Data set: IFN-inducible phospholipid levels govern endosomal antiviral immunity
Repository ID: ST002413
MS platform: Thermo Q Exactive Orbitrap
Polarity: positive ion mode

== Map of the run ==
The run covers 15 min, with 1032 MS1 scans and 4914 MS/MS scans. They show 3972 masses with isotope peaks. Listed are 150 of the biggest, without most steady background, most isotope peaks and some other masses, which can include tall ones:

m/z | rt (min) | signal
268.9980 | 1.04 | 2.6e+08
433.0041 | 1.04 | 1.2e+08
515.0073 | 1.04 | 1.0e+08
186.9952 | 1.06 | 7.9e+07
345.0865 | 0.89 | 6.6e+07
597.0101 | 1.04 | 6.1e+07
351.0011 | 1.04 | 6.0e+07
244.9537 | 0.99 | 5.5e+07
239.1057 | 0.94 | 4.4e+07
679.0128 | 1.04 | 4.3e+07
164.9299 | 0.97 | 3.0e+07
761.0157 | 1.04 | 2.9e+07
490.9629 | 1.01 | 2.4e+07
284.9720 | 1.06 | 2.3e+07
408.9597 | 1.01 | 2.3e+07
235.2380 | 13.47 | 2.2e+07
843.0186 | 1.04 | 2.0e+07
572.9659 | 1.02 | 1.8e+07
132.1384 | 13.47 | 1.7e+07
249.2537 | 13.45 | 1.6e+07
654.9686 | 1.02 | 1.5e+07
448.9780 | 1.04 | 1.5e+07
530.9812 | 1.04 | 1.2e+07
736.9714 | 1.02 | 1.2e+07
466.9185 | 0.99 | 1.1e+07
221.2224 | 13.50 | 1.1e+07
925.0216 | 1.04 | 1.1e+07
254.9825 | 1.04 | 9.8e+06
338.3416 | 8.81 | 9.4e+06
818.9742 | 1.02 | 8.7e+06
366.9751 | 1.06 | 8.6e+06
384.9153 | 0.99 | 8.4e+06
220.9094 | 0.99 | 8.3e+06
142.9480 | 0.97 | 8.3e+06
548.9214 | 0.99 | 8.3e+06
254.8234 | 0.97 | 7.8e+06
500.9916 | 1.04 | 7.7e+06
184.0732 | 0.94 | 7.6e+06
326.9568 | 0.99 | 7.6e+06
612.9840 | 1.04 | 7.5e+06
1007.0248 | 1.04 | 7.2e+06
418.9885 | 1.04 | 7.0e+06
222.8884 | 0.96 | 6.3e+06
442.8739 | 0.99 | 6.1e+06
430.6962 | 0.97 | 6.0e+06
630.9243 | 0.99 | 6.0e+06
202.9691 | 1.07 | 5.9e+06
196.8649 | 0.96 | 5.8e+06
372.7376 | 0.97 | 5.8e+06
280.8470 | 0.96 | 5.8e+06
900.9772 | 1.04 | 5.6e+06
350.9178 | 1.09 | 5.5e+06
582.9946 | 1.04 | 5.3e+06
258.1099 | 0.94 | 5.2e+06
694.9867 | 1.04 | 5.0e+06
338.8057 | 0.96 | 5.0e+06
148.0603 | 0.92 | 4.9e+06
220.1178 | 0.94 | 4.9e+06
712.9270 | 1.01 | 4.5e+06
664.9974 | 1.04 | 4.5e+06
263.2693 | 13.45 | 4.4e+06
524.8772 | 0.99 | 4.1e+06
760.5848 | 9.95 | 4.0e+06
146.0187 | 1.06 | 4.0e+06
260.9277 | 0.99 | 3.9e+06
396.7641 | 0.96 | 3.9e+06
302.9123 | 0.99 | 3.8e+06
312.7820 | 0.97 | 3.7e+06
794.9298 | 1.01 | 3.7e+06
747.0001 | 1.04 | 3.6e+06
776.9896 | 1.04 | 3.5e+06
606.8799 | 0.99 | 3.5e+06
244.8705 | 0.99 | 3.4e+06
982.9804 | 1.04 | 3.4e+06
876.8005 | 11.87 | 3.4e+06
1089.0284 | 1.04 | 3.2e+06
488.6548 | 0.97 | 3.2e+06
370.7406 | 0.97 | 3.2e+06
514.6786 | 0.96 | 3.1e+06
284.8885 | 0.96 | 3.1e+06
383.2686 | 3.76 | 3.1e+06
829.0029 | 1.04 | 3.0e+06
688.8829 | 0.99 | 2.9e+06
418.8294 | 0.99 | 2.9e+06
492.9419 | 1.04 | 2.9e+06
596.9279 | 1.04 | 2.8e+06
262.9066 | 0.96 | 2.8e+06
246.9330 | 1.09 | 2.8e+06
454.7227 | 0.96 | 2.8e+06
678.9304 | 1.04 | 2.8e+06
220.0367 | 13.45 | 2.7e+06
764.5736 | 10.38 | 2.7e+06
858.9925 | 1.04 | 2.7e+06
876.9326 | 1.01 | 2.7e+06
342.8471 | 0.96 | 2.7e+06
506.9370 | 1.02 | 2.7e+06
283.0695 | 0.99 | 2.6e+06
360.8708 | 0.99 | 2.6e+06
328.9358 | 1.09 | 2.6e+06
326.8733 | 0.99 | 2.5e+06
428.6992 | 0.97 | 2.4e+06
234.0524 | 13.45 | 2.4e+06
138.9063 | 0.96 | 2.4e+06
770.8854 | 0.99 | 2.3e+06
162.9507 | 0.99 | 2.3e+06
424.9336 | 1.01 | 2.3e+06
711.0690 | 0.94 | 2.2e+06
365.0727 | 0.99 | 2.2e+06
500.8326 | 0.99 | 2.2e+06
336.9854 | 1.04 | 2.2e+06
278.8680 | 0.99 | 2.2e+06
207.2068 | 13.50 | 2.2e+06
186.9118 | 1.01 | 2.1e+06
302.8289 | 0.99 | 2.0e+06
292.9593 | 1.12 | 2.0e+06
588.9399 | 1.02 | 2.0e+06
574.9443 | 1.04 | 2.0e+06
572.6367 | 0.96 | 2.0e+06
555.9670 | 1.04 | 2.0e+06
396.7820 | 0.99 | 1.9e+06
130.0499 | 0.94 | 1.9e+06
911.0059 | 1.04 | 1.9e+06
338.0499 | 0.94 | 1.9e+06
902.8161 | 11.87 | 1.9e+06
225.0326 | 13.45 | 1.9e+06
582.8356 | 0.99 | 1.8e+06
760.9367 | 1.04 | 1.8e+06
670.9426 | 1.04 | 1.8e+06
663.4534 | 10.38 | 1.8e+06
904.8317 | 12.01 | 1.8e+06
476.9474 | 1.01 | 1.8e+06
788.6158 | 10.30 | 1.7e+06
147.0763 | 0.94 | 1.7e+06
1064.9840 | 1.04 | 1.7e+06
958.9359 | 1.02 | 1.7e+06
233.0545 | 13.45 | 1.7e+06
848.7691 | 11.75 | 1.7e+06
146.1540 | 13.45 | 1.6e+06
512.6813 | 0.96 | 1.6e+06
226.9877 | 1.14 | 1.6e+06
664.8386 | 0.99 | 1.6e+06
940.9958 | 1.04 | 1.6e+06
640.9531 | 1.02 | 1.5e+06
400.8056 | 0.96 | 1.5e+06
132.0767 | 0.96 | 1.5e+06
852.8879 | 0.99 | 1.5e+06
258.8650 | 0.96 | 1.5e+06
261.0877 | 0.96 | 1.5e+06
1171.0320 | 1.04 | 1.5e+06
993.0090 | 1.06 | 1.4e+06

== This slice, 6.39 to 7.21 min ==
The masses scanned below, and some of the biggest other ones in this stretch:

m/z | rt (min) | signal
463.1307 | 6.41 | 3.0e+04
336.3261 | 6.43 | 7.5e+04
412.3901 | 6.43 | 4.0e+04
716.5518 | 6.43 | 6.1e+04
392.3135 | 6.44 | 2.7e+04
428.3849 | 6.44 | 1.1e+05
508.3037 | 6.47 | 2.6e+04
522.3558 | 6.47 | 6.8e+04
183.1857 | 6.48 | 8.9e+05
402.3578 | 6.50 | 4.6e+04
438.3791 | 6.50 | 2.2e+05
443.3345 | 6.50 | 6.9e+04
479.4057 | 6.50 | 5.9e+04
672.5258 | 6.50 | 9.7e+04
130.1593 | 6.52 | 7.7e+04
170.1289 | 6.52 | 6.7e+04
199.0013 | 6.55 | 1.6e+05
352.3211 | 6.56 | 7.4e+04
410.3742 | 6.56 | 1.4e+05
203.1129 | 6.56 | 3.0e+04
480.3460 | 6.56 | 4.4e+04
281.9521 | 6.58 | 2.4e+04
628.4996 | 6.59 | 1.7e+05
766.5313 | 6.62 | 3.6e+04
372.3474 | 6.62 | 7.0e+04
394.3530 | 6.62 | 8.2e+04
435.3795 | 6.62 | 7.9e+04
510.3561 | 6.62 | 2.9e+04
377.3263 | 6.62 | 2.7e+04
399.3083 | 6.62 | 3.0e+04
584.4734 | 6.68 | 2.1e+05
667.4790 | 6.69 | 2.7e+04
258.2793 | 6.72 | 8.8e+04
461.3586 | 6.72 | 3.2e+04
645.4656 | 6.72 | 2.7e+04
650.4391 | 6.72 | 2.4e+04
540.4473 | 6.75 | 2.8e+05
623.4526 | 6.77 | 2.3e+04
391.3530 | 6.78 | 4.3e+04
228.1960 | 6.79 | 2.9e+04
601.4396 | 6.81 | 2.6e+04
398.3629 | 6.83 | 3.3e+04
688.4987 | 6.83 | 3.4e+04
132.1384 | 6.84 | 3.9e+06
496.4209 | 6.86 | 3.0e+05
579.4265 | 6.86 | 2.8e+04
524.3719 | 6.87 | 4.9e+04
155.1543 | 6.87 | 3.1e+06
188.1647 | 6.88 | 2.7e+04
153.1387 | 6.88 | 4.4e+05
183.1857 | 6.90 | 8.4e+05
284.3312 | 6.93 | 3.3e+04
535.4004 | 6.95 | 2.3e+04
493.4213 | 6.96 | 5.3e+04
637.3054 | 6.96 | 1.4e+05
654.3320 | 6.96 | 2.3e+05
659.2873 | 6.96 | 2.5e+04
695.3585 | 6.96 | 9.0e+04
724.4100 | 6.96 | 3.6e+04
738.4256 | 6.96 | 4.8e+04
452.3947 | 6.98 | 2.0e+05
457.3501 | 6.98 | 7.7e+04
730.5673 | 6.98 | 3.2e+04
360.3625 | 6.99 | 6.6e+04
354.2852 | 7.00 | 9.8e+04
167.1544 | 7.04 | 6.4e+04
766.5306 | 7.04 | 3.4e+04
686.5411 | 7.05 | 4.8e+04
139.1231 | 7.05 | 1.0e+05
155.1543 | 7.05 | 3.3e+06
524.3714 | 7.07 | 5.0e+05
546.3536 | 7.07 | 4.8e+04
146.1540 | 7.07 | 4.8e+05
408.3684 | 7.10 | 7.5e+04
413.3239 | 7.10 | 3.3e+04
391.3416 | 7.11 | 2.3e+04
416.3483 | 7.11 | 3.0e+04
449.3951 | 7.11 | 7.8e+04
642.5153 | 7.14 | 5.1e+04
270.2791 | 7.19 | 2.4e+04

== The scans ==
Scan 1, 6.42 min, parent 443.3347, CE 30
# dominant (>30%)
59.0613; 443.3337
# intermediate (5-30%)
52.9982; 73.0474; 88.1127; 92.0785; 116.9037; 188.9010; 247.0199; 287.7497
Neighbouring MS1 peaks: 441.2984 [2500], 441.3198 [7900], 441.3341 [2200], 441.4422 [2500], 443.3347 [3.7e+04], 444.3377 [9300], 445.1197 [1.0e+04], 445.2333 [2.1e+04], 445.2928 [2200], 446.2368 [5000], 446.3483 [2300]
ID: Ion formula C23H48NaO6+; adduct and structure open. This ion alone may not settle the call. Much of the strong signal is not assigned to this ion.

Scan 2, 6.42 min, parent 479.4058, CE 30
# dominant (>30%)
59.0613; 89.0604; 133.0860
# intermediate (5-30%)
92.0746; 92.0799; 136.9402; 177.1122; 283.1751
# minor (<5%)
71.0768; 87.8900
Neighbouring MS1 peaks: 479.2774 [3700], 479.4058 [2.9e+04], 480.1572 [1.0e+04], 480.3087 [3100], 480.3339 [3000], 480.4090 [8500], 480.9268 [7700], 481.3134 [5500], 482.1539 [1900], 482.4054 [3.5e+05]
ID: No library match. No confident formula. Low-mass fragments fit 133.0860 C6H13O3+, 89.0604 C4H9O2+.

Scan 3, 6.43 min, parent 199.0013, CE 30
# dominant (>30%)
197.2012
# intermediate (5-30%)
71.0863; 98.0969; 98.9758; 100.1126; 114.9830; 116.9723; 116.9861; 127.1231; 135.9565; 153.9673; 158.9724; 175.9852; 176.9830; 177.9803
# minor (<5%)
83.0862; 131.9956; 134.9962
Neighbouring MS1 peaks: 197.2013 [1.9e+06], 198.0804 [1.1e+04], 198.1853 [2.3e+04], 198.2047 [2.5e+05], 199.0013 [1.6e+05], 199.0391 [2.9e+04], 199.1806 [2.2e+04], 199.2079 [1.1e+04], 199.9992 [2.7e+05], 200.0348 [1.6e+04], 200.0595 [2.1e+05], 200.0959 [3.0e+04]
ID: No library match. No confident formula. The spectrum may be mixed.

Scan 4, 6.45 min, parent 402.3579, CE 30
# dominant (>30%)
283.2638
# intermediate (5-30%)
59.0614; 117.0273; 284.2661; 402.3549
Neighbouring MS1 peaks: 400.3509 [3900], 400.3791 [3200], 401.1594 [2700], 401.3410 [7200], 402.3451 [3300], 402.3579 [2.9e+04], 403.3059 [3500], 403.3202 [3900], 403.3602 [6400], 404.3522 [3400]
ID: Ion formula probably C23H48NO4+. This scan alone may not settle the call. (p = 0.87).
Chance of each structure:
CCCCCCCCCCCCCCCC(=O)OCCN(C)CCOCCO as [M+H]+ (in silico), p=0.06
2-hexadecanoyloxyethyl-bis(2-hydroxyethyl)-methylazanium, CCCCCCCCCCCCCCCC(=O)OCC[N+](C)(CCO)CCO as [M]+, p=0.05
12-(oxan-2-yloxy)octadecanoic acid, CCCCCCC(CCCCCCCCCCC(=O)O)OC1CCCCO1 as [M+NH4]+, p=0.03
none of these, p=0.86
Peak formulas, by exact mass:
402.3549 = C23H48NO4+ precursor
283.2638 = C18H35O2+

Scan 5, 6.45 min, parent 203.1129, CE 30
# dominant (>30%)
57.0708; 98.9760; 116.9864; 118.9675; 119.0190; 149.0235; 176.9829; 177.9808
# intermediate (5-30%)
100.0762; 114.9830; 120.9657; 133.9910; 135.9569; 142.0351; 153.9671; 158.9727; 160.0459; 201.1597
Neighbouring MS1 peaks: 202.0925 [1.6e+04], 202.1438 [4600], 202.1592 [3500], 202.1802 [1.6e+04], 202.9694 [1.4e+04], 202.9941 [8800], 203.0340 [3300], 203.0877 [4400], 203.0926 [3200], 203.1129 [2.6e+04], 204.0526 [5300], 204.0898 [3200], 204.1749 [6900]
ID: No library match. No confident formula. Low-mass fragments fit 100.0762 C5H10NO+. The spectrum may be mixed.

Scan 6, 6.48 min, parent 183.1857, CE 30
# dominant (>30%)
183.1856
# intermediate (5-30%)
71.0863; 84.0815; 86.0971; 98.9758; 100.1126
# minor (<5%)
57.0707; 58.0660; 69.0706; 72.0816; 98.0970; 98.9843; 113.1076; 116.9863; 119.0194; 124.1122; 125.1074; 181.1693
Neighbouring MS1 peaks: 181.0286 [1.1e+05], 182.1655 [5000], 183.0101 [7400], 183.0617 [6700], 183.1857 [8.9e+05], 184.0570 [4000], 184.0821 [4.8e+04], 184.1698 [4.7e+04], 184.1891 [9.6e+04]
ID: Likely formula C11H22N2 ([M+H]+, ion C11H23N2+). (p = 0.82).
Peak formulas, by exact mass:
183.1856 = C11H23N2+ precursor
125.1074 = C7H13N2+
124.1122 = C8H14N+
113.1076 = C6H13N2+
100.1126 = C6H14N+
98.0970 = C6H12N+
86.0971 = C5H12N+
84.0815 = C5H10N+
72.0816 = C4H10N+
71.0863 = C5H11+
69.0706 = C5H9+
58.0660 = C3H8N+
57.0707 = C4H9+

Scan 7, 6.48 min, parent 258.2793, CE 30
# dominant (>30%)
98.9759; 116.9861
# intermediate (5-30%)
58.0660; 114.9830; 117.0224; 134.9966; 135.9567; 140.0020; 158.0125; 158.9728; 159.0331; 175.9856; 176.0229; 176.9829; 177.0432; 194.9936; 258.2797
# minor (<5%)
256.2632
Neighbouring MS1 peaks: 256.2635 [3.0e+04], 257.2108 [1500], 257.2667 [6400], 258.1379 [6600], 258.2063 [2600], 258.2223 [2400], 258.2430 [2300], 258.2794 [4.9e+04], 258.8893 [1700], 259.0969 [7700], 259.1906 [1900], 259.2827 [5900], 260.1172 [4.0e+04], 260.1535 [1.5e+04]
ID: Ion formula probably C16H36NO+. May be an in-source fragment. Much of the strong signal is not assigned to this ion.

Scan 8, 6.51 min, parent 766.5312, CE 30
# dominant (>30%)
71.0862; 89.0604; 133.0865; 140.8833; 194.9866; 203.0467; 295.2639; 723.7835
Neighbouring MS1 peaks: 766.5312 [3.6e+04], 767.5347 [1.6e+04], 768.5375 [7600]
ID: Ion formula probably C39H76NO13+. (p = 0.63).
Chance of each structure for C39H72O13 [M+NH4]+:
CCCCCCCCCc1ccc(OCCOCCOCCOCCOCCOCCOCCOCCOCCOCCOCCOCCO)cc1, p=0.20
none of these, p=0.80
Peak formulas, by exact mass:
295.2639 = C19H35O2+
133.0865 = C6H13O3+
89.0604 = C4H9O2+
71.0862 = C5H11+

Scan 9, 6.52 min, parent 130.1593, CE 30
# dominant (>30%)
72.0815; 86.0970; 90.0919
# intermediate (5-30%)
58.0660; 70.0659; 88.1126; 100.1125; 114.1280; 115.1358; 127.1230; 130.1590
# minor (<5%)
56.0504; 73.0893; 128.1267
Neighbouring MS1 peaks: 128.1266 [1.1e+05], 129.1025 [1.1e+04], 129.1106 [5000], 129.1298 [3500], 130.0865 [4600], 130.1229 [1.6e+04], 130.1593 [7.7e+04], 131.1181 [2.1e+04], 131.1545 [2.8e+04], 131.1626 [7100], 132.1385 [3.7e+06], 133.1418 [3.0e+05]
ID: Ion formula C8H20N+; adduct and structure open. (p = 0.95). Class: Organonitrogen compounds.
Chance of each structure for C8H20N [M]+:
diethyl-methyl-propylazanium, CCC[N+](C)(CC)CC, p=0.06
Tetraethylammonium, CC[N+](CC)(CC)CC, p=0.04
none of these, p=0.90
Peak formulas, by exact mass:
130.1590 = C8H20N+ precursor
114.1280 = C7H16N+
100.1125 = C6H14N+
88.1126 = C5H14N+
86.0970 = C5H12N+
72.0815 = C4H10N+
58.0660 = C3H8N+

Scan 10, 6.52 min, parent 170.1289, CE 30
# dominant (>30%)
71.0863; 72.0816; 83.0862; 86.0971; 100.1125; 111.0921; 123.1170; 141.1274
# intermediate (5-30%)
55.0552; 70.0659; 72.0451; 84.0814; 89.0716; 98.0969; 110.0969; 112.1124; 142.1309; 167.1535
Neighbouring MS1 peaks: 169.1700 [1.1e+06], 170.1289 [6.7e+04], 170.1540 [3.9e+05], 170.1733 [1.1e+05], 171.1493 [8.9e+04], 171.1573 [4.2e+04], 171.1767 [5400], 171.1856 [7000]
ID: Ion formula probably C8H16N3O+. (p = 0.59) The spectrum may be mixed.
Peak formulas, by exact mass:
112.1124 = C7H14N+
111.0921 = C6H11N2+
110.0969 = C7H12N+
100.1125 = C6H14N+
98.0969 = C6H12N+
89.0716 = C3H9N2O+
86.0971 = C5H12N+
84.0814 = C5H10N+
83.0862 = C6H11+
72.0816 = C4H10N+
72.0451 = C3H6NO+
71.0863 = C5H11+
70.0659 = C4H8N+
55.0552 = C4H7+

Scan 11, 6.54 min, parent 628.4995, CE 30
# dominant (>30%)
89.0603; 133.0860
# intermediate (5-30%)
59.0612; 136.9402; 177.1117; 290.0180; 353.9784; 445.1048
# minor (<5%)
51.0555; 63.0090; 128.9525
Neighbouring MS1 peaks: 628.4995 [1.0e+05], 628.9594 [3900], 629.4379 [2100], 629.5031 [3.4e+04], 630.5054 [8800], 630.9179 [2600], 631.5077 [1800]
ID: Likely formula C32H66O10 ([M+NH4]+, ion C32H70NO10+). This scan alone may not settle the call. (p = 0.74).
Chance of each structure for C32H66O10 [M+NH4]+:
CCCCCCCCCCCCCCOCCOCCOCCOCCOCCOCCOCCOCCOCCO, p=0.30
CCCCCCCOCCOCCOCCOCCOCCOCCOCCOCCOCCOCCCCCCC, p=0.04
CCCCCCCCOCCOCCOCCOCCOCCOCCOCCOCCOCCOCCCCCC, p=0.03
none of these, p=0.63
Peak formulas, by exact mass:
133.0860 = C6H13O3+
89.0603 = C4H9O2+

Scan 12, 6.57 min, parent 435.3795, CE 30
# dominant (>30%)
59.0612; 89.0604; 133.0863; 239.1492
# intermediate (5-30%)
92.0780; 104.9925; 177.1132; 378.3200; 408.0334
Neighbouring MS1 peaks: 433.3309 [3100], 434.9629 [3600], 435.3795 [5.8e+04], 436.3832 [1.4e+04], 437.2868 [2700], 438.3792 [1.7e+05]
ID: Ion formula C23H51N2O5+; adduct and structure open. This ion alone may not settle the call. (p = 0.93).
Peak formulas, by exact mass:
59.0612 = C2H7N2+

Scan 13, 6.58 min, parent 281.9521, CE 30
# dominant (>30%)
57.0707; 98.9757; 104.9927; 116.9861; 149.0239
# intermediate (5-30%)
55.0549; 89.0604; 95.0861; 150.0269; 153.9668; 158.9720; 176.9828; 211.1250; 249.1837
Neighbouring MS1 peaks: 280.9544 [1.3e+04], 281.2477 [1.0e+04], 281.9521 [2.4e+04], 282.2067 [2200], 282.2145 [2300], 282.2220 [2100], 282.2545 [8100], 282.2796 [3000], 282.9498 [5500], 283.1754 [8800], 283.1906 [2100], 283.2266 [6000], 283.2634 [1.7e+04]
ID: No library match. No confident formula. Low-mass fragments fit 55.0549 C4H7+. The spectrum may be mixed.

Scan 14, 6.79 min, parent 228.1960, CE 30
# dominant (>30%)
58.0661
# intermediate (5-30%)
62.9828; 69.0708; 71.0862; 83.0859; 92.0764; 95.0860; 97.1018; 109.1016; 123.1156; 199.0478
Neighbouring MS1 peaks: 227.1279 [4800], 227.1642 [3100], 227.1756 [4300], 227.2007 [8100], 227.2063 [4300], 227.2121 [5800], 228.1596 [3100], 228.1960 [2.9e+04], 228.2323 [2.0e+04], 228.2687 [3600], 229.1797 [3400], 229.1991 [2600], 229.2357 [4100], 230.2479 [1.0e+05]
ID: Ion formula C13H26NO2+; adduct and structure open. (p = 1.00).
Chance of each structure for C13H25NO2 [M+H]+:
O=C(CCCCCCCCCO)NC1CC1 (in silico), p=0.11
C=CCCCCCCCC(=O)NCCCO (in silico), p=0.05
none of these, p=0.84
Peak formulas, by exact mass:
109.1016 = C8H13+
97.1018 = C7H13+
95.0860 = C7H11+
83.0859 = C6H11+
71.0862 = C5H11+
69.0708 = C5H9+
58.0661 = C3H8N+

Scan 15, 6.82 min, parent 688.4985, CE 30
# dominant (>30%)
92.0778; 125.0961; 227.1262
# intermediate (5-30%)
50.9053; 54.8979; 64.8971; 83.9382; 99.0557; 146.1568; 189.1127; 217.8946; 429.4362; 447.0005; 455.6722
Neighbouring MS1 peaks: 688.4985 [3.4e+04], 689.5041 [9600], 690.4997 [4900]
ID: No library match. No confident formula. Low-mass fragments fit 125.0961 C8H13O+, 99.0557 C4H7N2O+.

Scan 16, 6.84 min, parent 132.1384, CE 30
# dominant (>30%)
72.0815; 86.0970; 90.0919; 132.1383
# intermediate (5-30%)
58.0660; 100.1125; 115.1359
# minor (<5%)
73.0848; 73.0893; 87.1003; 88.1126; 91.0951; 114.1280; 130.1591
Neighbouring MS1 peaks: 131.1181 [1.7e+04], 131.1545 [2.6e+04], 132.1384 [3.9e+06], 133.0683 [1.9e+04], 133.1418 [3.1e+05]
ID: Ion formula C7H18NO+; adduct and structure open. (p = 1.00). Class: Organonitrogen compounds.
Peak formulas, by exact mass:
132.1383 = C7H18NO+ precursor
114.1280 = C7H16N+
100.1125 = C6H14N+
90.0919 = C4H12NO+
88.1126 = C5H14N+
86.0970 = C5H12N+
72.0815 = C4H10N+
58.0660 = C3H8N+

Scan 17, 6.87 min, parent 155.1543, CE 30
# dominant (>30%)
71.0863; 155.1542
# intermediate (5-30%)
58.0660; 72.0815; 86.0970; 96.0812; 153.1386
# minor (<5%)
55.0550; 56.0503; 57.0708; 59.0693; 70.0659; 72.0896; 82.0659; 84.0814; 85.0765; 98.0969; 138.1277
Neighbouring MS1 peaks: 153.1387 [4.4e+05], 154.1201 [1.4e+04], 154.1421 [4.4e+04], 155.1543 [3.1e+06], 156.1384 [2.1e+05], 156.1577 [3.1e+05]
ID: Ion formula C9H19N2+; adduct and structure open. (p = 0.98).
Peak formulas, by exact mass:
155.1542 = C9H19N2+ precursor
138.1277 = C9H16N+
98.0969 = C6H12N+
96.0812 = C6H10N+
86.0970 = C5H12N+
84.0814 = C5H10N+
72.0815 = C4H10N+
71.0863 = C5H11+
70.0659 = C4H8N+
58.0660 = C3H8N+
57.0708 = C4H9+

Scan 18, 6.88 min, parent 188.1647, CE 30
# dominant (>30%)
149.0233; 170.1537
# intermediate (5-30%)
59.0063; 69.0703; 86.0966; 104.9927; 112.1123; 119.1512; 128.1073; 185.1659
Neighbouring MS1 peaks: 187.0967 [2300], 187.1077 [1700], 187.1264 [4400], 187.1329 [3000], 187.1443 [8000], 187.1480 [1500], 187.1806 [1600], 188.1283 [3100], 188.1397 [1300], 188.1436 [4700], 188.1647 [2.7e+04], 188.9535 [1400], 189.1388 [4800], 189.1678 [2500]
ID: Ion formula C10H22NO2+; adduct and structure open. (p = 0.99).
Peak formulas, by exact mass:
170.1537 = C10H20NO+
128.1073 = C7H14NO+
112.1123 = C7H14N+
86.0966 = C5H12N+
69.0703 = C5H9+

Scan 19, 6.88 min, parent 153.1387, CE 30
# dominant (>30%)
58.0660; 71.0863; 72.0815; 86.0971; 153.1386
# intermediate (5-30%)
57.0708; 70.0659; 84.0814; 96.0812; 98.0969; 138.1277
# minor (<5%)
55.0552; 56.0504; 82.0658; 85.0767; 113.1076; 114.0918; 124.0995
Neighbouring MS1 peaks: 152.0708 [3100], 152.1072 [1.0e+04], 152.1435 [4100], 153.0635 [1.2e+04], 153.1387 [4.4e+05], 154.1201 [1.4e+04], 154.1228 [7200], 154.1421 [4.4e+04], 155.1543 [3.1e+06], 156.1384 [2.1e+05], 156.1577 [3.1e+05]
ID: Ion formula C9H17N2+; adduct and structure open. (p = 0.99).
Peak formulas, by exact mass:
153.1386 = C9H17N2+ precursor
98.0969 = C6H12N+
96.0812 = C6H10N+
86.0971 = C5H12N+
84.0814 = C5H10N+
72.0815 = C4H10N+
71.0863 = C5H11+
70.0659 = C4H8N+
58.0660 = C3H8N+
57.0708 = C4H9+
56.0504 = C3H6N+

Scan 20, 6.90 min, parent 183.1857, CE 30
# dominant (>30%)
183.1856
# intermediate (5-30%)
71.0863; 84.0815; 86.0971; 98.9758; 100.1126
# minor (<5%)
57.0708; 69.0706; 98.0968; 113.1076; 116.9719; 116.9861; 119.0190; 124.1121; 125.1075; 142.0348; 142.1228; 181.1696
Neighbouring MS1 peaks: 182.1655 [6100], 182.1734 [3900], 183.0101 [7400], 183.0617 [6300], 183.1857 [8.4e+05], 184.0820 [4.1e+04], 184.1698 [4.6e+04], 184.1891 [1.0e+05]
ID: Ion formula C11H23N2+; adduct and structure open. (p = 0.99).
Peak formulas, by exact mass:
183.1856 = C11H23N2+ precursor
125.1075 = C7H13N2+
124.1121 = C8H14N+
113.1076 = C6H13N2+
100.1126 = C6H14N+
98.0968 = C6H12N+
86.0971 = C5H12N+
84.0815 = C5H10N+
71.0863 = C5H11+
69.0706 = C5H9+
57.0708 = C4H9+

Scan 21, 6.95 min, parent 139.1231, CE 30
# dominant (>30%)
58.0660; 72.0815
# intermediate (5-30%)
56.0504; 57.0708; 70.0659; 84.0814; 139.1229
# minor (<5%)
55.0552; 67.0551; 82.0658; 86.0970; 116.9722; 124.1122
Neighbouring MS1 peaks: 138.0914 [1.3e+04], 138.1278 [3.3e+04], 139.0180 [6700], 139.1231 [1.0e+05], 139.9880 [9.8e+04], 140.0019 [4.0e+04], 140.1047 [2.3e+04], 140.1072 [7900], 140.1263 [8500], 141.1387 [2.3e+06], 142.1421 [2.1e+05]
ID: Ion formula C8H15N2+; adduct and structure open. (p = 1.00).
Peak formulas, by exact mass:
139.1229 = C8H15N2+ precursor
86.0970 = C5H12N+
84.0814 = C5H10N+
72.0815 = C4H10N+
70.0659 = C4H8N+
58.0660 = C3H8N+
57.0708 = C4H9+
56.0504 = C3H6N+

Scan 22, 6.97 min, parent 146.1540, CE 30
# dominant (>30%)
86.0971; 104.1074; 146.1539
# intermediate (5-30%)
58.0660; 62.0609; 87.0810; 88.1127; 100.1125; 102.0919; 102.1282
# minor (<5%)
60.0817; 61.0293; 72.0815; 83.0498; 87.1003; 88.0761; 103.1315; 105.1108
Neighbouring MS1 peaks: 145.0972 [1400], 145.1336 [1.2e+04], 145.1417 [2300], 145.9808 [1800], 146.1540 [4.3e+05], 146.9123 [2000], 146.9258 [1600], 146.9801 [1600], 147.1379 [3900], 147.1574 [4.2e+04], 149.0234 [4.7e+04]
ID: Ion formula C8H20NO+; adduct and structure open. (p = 0.93). Class: Organonitrogen compounds.
Peak formulas, by exact mass:
146.1539 = C8H20NO+ precursor
104.1074 = C5H14NO+
102.1282 = C6H16N+
102.0919 = C5H12NO+
100.1125 = C6H14N+
88.1127 = C5H14N+
88.0761 = C4H10NO+
87.0810 = C5H11O+
86.0971 = C5H12N+
72.0815 = C4H10N+
62.0609 = C2H8NO+
60.0817 = C3H10N+
58.0660 = C3H8N+

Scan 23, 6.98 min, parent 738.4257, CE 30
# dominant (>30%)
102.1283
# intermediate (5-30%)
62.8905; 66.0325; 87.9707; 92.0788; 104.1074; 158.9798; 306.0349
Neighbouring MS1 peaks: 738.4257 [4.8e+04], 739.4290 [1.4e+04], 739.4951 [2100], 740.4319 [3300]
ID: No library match. No confident formula. Low-mass fragments fit 104.1074 C5H14NO+, 102.1283 C6H16N+.

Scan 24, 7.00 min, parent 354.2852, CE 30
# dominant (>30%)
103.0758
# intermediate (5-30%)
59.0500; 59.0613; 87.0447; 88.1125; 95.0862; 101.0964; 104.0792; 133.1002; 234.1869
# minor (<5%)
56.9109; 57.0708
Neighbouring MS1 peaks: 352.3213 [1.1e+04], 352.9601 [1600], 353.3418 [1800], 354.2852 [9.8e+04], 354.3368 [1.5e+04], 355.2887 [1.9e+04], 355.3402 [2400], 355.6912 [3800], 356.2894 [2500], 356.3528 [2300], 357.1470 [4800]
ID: Likely formula C17H36O6 ([M+NH4]+, ion C17H40NO6+). (p = 0.91). Class: Organooxygen compounds.
Chance of each structure for C17H36O6 [M+NH4]+:
CCCCOCCOCCOCOCCOCCOCCCC, p=0.40
none of these, p=0.60
Peak formulas, by exact mass:
103.0758 = C5H11O2+
101.0964 = C6H13O+
95.0862 = C7H11+
87.0447 = C4H7O2+
59.0500 = C3H7O+
57.0708 = C4H9+

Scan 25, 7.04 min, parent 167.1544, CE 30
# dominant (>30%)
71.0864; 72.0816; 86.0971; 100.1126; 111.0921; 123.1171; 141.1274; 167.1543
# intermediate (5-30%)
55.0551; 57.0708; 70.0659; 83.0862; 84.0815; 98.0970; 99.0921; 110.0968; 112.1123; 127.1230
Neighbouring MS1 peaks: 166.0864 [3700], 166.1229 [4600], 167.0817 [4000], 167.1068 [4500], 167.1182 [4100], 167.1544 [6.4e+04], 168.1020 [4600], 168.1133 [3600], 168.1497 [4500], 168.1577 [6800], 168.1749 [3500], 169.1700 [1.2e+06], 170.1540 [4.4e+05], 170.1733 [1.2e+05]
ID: Ion formula C10H19N2+; adduct and structure open. (p = 0.93).
Peak formulas, by exact mass:
167.1543 = C10H19N2+ precursor
127.1230 = C7H15N2+
123.1171 = C9H15+
112.1123 = C7H14N+
111.0921 = C6H11N2+
110.0968 = C7H12N+
100.1126 = C6H14N+
99.0921 = C5H11N2+
98.0970 = C6H12N+
86.0971 = C5H12N+
84.0815 = C5H10N+
83.0862 = C6H11+
72.0816 = C4H10N+
71.0864 = C5H11+
70.0659 = C4H8N+
57.0708 = C4H9+
55.0551 = C4H7+

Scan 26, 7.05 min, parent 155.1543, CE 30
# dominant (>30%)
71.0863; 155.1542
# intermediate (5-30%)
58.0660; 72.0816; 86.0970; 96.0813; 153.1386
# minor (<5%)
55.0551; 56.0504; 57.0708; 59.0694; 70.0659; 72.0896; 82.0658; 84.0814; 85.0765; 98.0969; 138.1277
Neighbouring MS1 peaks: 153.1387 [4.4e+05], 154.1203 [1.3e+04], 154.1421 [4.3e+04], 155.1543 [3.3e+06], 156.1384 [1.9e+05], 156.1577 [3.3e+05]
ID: Ion formula C9H19N2+; adduct and structure open. (p = 0.98).
Peak formulas, by exact mass:
155.1542 = C9H19N2+ precursor
138.1277 = C9H16N+
98.0969 = C6H12N+
96.0813 = C6H10N+
86.0970 = C5H12N+
84.0814 = C5H10N+
72.0816 = C4H10N+
71.0863 = C5H11+
70.0659 = C4H8N+
58.0660 = C3H8N+
57.0708 = C4H9+

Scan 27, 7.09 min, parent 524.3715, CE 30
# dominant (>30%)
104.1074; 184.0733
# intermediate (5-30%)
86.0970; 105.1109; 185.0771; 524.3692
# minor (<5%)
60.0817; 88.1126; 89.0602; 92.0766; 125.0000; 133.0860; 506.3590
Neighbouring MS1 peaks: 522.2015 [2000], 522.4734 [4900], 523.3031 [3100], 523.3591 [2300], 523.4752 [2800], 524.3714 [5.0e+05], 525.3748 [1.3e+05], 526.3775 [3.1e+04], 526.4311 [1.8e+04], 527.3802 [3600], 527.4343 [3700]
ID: Fragments are those of a lysophosphatidylcholine. Mass fits LPC 18:0, C26H54NO7P, as [M+H]+.
Peak formulas, by exact mass:
524.3692 = C26H55NO7P+ precursor
184.0733 = C5H15NO4P+
125.0000 = C2H6O4P+
104.1074 = C5H14NO+
86.0970 = C5H12N+

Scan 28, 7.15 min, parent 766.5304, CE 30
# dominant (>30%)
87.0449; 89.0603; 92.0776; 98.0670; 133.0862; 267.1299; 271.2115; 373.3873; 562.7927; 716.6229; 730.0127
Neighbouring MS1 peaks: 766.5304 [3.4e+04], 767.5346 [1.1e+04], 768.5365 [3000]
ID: Ion formula probably C39H76NO13+. This spectrum alone may not be enough to confirm it. Much of the strong signal is not assigned to this ion.

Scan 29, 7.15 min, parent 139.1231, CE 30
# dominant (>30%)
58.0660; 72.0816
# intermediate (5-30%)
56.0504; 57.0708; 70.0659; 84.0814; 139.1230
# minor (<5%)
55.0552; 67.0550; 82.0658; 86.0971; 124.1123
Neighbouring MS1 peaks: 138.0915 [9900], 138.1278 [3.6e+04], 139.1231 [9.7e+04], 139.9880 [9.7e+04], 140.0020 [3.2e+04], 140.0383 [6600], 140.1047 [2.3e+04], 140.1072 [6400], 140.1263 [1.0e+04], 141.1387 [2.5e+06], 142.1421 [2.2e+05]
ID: Ion formula C8H15N2+; adduct and structure open. (p = 1.00).
Peak formulas, by exact mass:
139.1230 = C8H15N2+ precursor
86.0971 = C5H12N+
84.0814 = C5H10N+
72.0816 = C4H10N+
70.0659 = C4H8N+
58.0660 = C3H8N+
57.0708 = C4H9+
56.0504 = C3H6N+

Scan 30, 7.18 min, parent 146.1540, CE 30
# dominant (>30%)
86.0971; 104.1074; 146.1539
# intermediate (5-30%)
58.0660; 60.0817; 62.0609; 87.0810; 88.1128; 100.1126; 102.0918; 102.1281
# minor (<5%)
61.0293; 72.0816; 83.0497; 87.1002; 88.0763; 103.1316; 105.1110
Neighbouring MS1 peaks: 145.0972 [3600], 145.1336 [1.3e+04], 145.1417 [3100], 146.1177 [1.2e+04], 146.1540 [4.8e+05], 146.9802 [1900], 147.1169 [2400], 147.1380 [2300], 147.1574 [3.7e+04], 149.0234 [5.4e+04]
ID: Ion formula C8H20NO+; adduct and structure open. (p = 0.93). Class: Organonitrogen compounds.
Peak formulas, by exact mass:
146.1539 = C8H20NO+ precursor
104.1074 = C5H14NO+
102.1281 = C6H16N+
102.0918 = C5H12NO+
100.1126 = C6H14N+
88.1128 = C5H14N+
88.0763 = C4H10NO+
87.0810 = C5H11O+
86.0971 = C5H12N+
72.0816 = C4H10N+
62.0609 = C2H8NO+
60.0817 = C3H10N+
58.0660 = C3H8N+

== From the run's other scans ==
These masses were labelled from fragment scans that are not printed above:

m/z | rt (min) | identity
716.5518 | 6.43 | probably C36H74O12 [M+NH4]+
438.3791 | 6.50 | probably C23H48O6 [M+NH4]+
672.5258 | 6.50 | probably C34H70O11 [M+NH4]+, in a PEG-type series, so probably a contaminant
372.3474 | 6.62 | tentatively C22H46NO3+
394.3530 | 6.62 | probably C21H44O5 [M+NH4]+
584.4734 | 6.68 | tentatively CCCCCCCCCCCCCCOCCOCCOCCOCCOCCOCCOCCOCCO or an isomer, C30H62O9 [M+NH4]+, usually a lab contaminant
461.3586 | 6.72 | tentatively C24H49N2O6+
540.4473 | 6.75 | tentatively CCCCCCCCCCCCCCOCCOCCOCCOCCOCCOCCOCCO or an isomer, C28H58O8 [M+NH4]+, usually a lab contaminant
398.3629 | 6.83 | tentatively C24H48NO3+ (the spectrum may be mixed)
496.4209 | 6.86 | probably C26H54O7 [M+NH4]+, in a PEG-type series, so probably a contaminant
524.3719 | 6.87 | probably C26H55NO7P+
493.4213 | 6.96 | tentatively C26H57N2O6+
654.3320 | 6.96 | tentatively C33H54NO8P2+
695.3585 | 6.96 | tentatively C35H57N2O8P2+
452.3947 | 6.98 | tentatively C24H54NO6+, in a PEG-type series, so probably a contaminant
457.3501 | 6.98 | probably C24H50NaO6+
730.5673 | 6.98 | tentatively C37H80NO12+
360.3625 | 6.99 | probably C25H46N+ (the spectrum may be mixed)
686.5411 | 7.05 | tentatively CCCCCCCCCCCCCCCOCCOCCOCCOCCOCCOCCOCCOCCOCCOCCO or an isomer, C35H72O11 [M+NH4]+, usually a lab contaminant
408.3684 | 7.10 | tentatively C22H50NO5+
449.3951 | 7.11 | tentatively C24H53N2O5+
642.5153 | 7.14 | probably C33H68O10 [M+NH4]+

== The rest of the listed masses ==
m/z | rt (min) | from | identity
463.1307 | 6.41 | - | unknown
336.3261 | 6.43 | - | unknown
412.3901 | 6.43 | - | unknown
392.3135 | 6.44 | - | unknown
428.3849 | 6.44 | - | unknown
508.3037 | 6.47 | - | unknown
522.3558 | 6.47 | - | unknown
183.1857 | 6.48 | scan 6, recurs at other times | probably C11H22N2 [M+H]+ (perhaps background, or a peak's tail)
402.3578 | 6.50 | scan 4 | tentatively C23H48NO4+
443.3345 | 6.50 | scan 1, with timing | probably [M+Na]+ of the molecule that gives 438.3791 (C23H48O6)
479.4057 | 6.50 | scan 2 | unknown
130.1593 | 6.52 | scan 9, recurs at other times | C8H20N+ (perhaps background, or a peak's tail)
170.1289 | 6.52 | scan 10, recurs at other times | tentatively C8H16N3O+ (the spectrum may be mixed) (perhaps background, or a peak's tail)
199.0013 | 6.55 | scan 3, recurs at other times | unknown (perhaps background, or a peak's tail)
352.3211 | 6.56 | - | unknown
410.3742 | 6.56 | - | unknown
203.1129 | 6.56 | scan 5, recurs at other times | unknown (perhaps background, or a peak's tail)
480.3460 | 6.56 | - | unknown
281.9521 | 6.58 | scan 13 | unknown
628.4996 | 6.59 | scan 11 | probably C32H66O10 [M+NH4]+, in a PEG-type series, so probably a contaminant
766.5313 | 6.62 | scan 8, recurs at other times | tentatively C39H76NO13+ (perhaps background, or a peak's tail)
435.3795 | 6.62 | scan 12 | probably C23H51N2O5+
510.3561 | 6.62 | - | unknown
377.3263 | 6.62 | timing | probably [M+H]+ of the molecule that gives 394.3530 (C21H44O5)
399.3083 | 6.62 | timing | probably [M+Na]+ of the molecule that gives 394.3530 (C21H44O5)
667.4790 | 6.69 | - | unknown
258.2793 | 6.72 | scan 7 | tentatively C16H36NO+ (the spectrum may be mixed)
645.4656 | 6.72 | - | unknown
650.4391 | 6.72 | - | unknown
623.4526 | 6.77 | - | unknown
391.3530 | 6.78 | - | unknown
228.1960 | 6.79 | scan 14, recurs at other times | C13H26NO2+ (perhaps background, or a peak's tail)
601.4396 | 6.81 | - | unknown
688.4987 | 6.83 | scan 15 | unknown
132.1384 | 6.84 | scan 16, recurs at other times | C7H18NO+ (perhaps background, or a peak's tail)
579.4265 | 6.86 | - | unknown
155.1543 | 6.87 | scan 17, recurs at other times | C9H19N2+ (perhaps background, or a peak's tail)
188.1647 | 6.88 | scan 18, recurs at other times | C10H22NO2+ (perhaps background, or a peak's tail)
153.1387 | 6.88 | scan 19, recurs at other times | C9H17N2+ (perhaps background, or a peak's tail)
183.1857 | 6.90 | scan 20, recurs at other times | C11H23N2+ (perhaps background, or a peak's tail)
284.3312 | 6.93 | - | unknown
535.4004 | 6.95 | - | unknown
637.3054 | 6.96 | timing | probably [M+H]+ of the molecule that gives 654.3320 (tentatively C33H50O8P2)
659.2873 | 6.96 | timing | probably [M+Na]+ of the molecule that gives 654.3320 (tentatively C33H50O8P2)
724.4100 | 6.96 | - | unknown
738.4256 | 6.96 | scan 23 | unknown
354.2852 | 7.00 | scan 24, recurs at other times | probably C17H36O6 [M+NH4]+ (perhaps background, or a peak's tail)
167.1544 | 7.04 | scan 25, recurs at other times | C10H19N2+ (perhaps background, or a peak's tail)
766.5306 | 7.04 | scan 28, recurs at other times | tentatively C39H76NO13+ (the spectrum may be mixed) (perhaps background, or a peak's tail)
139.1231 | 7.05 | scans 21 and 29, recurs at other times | C8H15N2+ (perhaps background, or a peak's tail)
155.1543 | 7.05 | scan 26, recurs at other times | C9H19N2+ (perhaps background, or a peak's tail)
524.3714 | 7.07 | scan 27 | LPC 18:0, C26H54NO7P [M+H]+
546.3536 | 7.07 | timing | probably [M+Na]+ of the molecule that gives 524.3714 (LPC 18:0)
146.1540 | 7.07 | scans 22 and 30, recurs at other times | C8H20NO+ (perhaps background, or a peak's tail)
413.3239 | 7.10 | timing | probably [M+Na]+ of the molecule that gives 408.3684 (tentatively C22H46O5)
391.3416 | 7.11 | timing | probably [M+H]+ of the molecule that gives 408.3684 (tentatively C22H46O5)
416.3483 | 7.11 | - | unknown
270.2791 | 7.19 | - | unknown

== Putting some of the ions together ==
- At 6.50 min, 2 masses probably come from one molecule, C23H48O6: 438.3791 [M+NH4]+ and 443.3345 [M+Na]+.
- At 6.62 min, 3 masses probably come from one molecule, C21H44O5: 394.3530 [M+NH4]+, 377.3263 [M+H]+ and 399.3083 [M+Na]+.
- At 6.96 min, 3 masses probably come from one molecule, C33H50O8P2: 654.3320 [M+NH4]+, 637.3054 [M+H]+ and 659.2873 [M+Na]+.
- At 7.07 min, 2 masses probably come from one molecule, LPC 18:0 (C26H54NO7P): 524.3714 [M+H]+ and 546.3536 [M+Na]+.
- At 7.10 min, 3 masses probably come from one molecule, C22H46O5: 408.3684 [M+NH4]+, 391.3416 [M+H]+ and 413.3239 [M+Na]+.